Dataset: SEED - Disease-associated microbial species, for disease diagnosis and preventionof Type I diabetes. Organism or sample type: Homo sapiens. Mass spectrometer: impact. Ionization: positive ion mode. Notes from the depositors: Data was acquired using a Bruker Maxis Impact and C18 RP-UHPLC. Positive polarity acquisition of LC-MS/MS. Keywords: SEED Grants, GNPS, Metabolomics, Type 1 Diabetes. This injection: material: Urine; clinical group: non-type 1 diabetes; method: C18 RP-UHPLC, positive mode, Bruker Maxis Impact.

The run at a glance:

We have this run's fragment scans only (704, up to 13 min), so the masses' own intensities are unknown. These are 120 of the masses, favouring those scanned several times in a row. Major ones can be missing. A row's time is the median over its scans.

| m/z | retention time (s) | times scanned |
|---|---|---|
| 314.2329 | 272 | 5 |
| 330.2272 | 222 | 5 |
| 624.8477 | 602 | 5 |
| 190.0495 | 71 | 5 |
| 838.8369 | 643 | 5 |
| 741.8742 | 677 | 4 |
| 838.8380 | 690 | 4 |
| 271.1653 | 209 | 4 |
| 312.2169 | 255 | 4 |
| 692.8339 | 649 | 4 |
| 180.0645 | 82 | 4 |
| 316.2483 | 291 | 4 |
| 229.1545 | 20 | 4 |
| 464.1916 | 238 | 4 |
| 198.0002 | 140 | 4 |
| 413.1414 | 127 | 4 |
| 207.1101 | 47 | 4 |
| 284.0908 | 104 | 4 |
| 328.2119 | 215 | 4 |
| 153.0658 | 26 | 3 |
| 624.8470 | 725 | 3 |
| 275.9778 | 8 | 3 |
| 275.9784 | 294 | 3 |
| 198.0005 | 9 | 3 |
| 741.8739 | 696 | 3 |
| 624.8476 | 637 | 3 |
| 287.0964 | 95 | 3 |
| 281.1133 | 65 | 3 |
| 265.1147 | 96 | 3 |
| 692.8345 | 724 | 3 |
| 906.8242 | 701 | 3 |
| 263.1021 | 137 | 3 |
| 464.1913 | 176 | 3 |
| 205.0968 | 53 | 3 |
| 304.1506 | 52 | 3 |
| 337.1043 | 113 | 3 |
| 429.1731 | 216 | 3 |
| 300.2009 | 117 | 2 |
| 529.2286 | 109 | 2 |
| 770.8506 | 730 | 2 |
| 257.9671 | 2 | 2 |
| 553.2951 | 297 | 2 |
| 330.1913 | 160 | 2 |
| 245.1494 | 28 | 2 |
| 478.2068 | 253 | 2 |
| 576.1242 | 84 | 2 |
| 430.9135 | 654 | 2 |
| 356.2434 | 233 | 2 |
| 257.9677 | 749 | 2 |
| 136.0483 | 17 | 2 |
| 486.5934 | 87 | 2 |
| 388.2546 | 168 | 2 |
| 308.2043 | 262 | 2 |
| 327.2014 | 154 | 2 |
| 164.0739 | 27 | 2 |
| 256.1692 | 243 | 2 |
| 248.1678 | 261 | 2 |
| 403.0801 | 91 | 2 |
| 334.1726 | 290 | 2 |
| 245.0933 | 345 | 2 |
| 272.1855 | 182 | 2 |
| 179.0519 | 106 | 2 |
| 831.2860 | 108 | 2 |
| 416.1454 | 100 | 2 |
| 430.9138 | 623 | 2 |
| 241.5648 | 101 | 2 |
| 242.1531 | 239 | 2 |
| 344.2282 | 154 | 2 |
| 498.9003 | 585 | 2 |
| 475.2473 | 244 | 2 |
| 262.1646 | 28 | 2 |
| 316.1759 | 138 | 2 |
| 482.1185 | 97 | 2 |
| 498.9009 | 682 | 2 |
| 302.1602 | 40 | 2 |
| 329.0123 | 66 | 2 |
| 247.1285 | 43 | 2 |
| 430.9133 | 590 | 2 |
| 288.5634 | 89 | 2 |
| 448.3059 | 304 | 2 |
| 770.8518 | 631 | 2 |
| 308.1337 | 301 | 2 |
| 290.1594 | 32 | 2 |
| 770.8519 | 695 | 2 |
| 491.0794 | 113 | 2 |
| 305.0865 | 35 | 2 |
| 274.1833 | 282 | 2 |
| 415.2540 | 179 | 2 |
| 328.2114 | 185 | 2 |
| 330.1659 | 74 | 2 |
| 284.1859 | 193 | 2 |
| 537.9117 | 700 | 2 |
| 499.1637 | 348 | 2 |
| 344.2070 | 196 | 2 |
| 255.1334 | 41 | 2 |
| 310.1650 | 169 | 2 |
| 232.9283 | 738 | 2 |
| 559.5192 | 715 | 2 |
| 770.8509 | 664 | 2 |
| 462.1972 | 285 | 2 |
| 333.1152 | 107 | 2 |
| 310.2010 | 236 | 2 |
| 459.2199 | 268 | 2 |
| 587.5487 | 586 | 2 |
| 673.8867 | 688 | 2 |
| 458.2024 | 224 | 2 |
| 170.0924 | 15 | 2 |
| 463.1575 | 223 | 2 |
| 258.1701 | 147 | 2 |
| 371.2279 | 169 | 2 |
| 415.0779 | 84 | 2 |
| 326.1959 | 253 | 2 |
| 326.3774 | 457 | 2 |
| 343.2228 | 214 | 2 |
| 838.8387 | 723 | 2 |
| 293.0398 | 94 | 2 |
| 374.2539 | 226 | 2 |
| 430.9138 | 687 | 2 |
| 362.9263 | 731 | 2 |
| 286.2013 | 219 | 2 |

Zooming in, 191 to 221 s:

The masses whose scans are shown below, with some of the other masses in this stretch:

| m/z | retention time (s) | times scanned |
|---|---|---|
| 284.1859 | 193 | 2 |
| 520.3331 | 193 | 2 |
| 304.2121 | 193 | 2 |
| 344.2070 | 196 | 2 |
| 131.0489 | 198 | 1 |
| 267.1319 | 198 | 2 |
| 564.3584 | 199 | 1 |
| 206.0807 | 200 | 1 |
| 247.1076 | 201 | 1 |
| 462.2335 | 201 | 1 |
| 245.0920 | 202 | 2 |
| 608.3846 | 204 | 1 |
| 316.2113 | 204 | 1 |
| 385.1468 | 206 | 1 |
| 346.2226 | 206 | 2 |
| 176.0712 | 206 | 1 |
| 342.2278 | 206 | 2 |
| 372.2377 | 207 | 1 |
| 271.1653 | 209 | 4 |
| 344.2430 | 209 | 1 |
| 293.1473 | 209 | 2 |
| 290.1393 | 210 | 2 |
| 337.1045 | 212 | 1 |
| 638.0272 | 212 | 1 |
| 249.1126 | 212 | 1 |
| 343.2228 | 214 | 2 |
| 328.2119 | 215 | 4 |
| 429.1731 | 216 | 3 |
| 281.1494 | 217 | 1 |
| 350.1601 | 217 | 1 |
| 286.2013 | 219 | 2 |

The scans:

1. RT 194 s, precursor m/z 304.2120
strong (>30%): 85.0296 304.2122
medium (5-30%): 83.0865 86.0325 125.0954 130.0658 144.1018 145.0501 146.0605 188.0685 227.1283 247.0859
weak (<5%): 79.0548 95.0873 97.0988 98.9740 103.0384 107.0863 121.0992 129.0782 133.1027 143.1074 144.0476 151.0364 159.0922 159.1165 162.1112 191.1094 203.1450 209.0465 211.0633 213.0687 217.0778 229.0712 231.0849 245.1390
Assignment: CAR 8:0;O, C15H29NO5, [M+H]+; acylcarnitine by its class-specific fragments.
Assigned peaks:
304.2122 = precursor
227.1283 = C12H19O4+
159.1165 = C12H15+
146.0605 = C9H8NO+
145.0501 = C6H9O4+
144.1018 = C7H14NO2+
130.0658 = C9H8N+
125.0954 = C8H13O+
103.0384 = C4H7O3+
83.0865 = C6H11+

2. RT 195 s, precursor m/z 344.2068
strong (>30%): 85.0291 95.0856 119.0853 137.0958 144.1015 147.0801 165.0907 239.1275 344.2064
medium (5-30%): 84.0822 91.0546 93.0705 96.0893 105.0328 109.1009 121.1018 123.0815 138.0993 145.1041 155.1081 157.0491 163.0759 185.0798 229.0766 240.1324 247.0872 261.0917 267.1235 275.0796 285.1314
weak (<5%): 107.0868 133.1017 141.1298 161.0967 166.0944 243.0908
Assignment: Lipid: CAR 10:2;O2 (C17H29NO6, [M+H]+).
Assigned peaks:
344.2064 = precursor
267.1235 = C14H19O5+
239.1275 = C13H19O4+
165.0907 = C10H13O2+
163.0759 = C10H11O2+
161.0967 = C11H13O+
157.0491 = C7H9O4+
147.0801 = C10H11O+
144.1015 = C7H14NO2+
137.0958 = C9H13O+
133.1017 = C10H13+
123.0815 = C8H11O+
121.1018 = C9H13+
119.0853 = C9H11+
109.1009 = C8H13+
105.0328 = C7H5O+
95.0856 = C7H11+
93.0705 = C7H9+
91.0546 = C7H7+
85.0291 = C4H5O2+

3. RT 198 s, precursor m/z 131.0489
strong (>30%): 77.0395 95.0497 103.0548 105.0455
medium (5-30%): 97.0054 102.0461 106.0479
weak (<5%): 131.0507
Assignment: The ion is C9H7O+.
Assigned peaks:
131.0507 = precursor
103.0548 = C8H7+ loss of CO
102.0461 = C8H6+•
77.0395 = C6H5+ loss of C3H2O

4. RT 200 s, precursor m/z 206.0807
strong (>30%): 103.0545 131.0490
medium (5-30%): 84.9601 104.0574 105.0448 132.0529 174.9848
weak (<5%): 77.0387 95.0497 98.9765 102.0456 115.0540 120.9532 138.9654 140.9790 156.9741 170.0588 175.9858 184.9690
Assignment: Level 2: N-Cinnamoylglycine | C11H11NO3 | [M+H]+ | O=C(O)CN=C(O)C=Cc1ccccc1. Compound class: Carboxylic acids and derivatives.
Assigned peaks:
131.0490 = C9H7O+ loss of C2H5NO2
103.0545 = C8H7+
77.0387 = C6H5+ phenyl

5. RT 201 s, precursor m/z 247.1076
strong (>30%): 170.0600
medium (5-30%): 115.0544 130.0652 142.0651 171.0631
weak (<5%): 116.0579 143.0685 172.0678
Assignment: The ion is C13H15N2O3+.
Assigned peaks:
170.0600 = C11H8NO+ loss of C2H7NO2
142.0651 = C10H8N+
130.0652 = C9H8N+
115.0544 = C9H7+

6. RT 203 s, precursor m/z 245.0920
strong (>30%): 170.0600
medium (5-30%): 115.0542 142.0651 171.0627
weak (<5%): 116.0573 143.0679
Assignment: The ion is C13H13N2O3+. Class: Carboxylic acids and derivatives.
Assigned peaks:
170.0600 = C11H8NO+ loss of C2H5NO2
142.0651 = C10H8N+
115.0542 = C9H7+

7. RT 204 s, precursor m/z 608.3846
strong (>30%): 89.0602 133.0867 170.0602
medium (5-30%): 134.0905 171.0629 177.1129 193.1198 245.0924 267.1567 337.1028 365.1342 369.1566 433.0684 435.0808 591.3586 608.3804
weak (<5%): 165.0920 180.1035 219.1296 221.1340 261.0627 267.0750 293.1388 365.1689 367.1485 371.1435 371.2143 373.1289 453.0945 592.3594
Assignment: The ion is C26H58NO14+. Class: Organooxygen compounds.
Assigned peaks:
608.3804 = precursor
591.3586 = C26H55O14+ loss of NH3
293.1388 = C16H21O5+
177.1129 = C8H17O4+
170.0602 = C11H8NO+
133.0867 = C6H13O3+
89.0602 = C4H9O2+

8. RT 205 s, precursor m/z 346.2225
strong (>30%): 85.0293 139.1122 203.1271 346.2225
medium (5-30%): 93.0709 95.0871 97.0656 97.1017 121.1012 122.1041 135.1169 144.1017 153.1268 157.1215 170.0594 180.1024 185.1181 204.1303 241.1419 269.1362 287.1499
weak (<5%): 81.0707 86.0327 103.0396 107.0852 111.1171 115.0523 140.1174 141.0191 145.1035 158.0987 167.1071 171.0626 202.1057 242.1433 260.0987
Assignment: Lipid: CAR 10:1;O2 (C17H31NO6, [M+H]+). Only the carbons, unsaturation and extra oxygens of the chain are known.
Assigned peaks:
346.2225 = precursor
287.1499 = C14H23O6+ loss of C3H9N
203.1271 = C10H19O4+
185.1181 = C10H17O3+
180.1024 = C10H14NO2+
170.0594 = C11H8NO+
167.1071 = C10H15O2+
157.1215 = C9H17O2+
153.1268 = C10H17O+
144.1017 = C7H14NO2+
141.0191 = C6H5O4+
139.1122 = C9H15O+
135.1169 = C10H15+
121.1012 = C9H13+
107.0852 = C8H11+
97.1017 = C7H13+
97.0656 = C6H9O+
93.0709 = C7H9+
85.0293 = C4H5O2+
81.0707 = C6H9+

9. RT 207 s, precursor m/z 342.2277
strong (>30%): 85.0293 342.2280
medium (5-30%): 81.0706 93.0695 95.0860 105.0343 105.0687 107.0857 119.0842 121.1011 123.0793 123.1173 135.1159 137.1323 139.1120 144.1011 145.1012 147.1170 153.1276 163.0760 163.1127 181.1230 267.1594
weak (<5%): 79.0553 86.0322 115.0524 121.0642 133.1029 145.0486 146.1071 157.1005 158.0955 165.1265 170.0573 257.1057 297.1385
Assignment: acylcarnitine; CAR 11:2;O; C18H31NO5; [M+H]+.
Assigned peaks:
342.2280 = precursor
267.1594 = C15H23O4+ loss of C3H9NO
181.1230 = C11H17O2+
163.1127 = C11H15O+
163.0760 = C10H11O2+
153.1276 = C10H17O+
147.1170 = C11H15+
145.1012 = C11H13+
144.1011 = C7H14NO2+
139.1120 = C9H15O+
137.1323 = C10H17+
123.1173 = C9H15+
121.1011 = C9H13+
107.0857 = C8H11+
105.0343 = C7H5O+
95.0860 = C7H11+
93.0695 = C7H9+
85.0293 = C4H5O2+
81.0706 = C6H9+

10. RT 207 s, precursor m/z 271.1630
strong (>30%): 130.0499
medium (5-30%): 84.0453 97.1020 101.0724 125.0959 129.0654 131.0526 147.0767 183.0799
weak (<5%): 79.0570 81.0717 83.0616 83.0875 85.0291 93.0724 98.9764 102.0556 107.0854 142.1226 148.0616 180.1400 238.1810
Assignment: C13H23N2O4+; most likely C13H22N2O4 as [M+H]+. No structure assigned. Class: Carboxylic acids and derivatives.
Assigned peaks:
147.0767 = C5H11N2O3+
142.1226 = C8H16NO+
130.0499 = C5H8NO3+
129.0654 = C5H9N2O2+
125.0959 = C8H13O+
97.1020 = C7H13+
84.0453 = C4H6NO+

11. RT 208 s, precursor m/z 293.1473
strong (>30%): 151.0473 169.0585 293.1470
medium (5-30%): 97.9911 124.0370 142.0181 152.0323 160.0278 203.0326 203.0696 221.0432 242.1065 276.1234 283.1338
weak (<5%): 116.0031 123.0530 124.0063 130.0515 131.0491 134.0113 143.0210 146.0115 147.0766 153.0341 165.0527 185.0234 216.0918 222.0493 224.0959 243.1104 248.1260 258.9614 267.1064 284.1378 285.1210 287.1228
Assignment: Appears at about the same time as scan 10, and the two masses fit one molecule, C13H22N2O4, as [M+H]+ there and [M+Na]+ here. So this ion is probably C13H22N2NaO4+.
Assigned peaks:
293.1470 = precursor
248.1260 = C12H19NNaO3+ loss of CH3NO
169.0585 = C5H10N2NaO3+
165.0527 = C7H10NaO3+
152.0323 = C5H7NNaO3+
151.0473 = C5H8N2NaO2+
147.0766 = C5H11N2O3+
131.0491 = C9H7O+
124.0370 = C4H7NNaO2+
123.0530 = C4H8N2NaO+

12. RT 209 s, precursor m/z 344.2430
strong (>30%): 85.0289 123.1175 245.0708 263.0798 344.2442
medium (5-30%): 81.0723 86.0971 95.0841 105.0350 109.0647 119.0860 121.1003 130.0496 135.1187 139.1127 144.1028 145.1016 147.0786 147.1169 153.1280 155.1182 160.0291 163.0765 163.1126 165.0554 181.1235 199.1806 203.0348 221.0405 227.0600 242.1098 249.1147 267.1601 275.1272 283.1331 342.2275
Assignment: Fragments are those of a acylcarnitine. Mass fits CAR 11:1;O, C18H33NO5, as [M+H]+.
Assigned peaks:
344.2442 = precursor
267.1601 = C15H23O4+
181.1235 = C11H17O2+
165.0554 = C9H9O3+
163.1126 = C11H15O+
163.0765 = C10H11O2+
153.1280 = C10H17O+
147.1169 = C11H15+
145.1016 = C11H13+
144.1028 = C7H14NO2+
139.1127 = C9H15O+
130.0496 = C5H8NO3+
123.1175 = C9H15+
121.1003 = C9H13+
119.0860 = C9H11+
109.0647 = C7H9O+
86.0971 = C5H12N+
85.0289 = C4H5O2+

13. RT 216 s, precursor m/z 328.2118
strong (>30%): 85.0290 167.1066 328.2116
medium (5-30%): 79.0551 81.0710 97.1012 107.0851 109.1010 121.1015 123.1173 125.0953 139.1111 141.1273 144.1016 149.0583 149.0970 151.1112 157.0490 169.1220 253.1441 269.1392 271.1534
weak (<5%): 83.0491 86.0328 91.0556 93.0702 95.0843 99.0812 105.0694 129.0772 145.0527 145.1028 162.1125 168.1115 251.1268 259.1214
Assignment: [M+H]+ of CAR 10:2;O, C17H29NO5 (rule-based lipid annotation).
Assigned peaks:
328.2116 = precursor
271.1534 = C14H23O5+ loss of C3H7N
269.1392 = C14H21O5+ loss of C3H9N
253.1441 = C14H21O4+ loss of C3H9NO
169.1220 = C10H17O2+
167.1066 = C10H15O2+
157.0490 = C7H9O4+
151.1112 = C10H15O+
149.0970 = C10H13O+
144.1016 = C7H14NO2+
141.1273 = C9H17O+
139.1111 = C9H15O+
125.0953 = C8H13O+
123.1173 = C9H15+
121.1015 = C9H13+
109.1010 = C8H13+
107.0851 = C8H11+
97.1012 = C7H13+
85.0290 = C4H5O2+
79.0551 = C6H7+

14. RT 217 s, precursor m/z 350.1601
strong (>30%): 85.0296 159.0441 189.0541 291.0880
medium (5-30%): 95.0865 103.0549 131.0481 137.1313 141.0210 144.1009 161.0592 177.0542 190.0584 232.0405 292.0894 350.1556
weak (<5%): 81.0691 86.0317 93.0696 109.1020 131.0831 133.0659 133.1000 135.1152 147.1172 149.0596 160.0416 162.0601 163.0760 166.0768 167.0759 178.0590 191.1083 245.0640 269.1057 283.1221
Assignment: The ion is C18H24NO6+.
Assigned peaks:
291.0880 = C15H15O6+ loss of C3H9N
189.0541 = C11H9O3+
177.0542 = C10H9O3+
161.0592 = C10H9O2+
159.0441 = C10H7O2+
103.0549 = C8H7+
95.0865 = C7H11+
81.0691 = C6H9+

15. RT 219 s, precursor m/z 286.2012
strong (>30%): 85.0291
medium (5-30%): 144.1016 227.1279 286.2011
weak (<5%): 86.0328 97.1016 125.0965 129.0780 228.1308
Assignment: The ion is C15H28NO4+.
Assigned peaks:
286.2011 = precursor
227.1279 = C12H19O4+ loss of C3H9N
144.1016 = C7H14NO2+
85.0291 = C4H5O2+

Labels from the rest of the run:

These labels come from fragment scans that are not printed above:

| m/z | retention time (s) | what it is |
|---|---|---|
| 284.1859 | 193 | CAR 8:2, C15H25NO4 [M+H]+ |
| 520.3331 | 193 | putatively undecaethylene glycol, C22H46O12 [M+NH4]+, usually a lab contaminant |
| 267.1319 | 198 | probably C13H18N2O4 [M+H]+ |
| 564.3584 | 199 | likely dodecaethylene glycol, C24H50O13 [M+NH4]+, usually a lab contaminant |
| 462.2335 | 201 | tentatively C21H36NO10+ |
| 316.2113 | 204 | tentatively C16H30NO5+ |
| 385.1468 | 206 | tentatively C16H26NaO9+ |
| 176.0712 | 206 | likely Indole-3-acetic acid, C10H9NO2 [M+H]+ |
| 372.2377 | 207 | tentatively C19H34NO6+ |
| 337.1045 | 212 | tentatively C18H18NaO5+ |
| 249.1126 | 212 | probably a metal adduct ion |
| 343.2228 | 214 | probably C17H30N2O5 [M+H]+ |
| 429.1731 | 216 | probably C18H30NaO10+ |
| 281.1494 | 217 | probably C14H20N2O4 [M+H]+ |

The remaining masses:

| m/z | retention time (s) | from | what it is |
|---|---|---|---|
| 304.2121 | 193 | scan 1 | CAR 8:0;O, C15H29NO5 [M+H]+ |
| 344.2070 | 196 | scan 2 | CAR 10:2;O2, C17H29NO6 [M+H]+ |
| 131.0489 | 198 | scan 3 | C9H7O+ |
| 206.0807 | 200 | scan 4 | putatively N-Cinnamoylglycine, C11H11NO3 [M+H]+ |
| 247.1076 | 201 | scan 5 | C13H15N2O3+ |
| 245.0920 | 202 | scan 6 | C13H13N2O3+ |
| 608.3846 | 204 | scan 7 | C26H58NO14+ |
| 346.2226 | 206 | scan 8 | CAR 10:1;O2, C17H31NO6 [M+H]+ |
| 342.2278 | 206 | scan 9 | CAR 11:2;O, C18H31NO5 [M+H]+ |
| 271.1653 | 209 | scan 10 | probably C13H22N2O4 [M+H]+ |
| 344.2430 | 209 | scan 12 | CAR 11:1;O, C18H33NO5 [M+H]+ |
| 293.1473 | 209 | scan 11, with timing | probably [M+Na]+ of the molecule that gives 271.1653 (C13H22N2O4) |
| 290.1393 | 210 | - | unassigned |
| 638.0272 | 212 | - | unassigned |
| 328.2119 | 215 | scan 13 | CAR 10:2;O, C17H29NO5 [M+H]+ |
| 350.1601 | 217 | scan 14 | C18H24NO6+ |
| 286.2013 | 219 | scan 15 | C15H28NO4+ |

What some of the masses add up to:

- At 209 s, 2 masses probably come from one molecule, C13H22N2O4: 271.1653 [M+H]+ and 293.1473 [M+Na]+.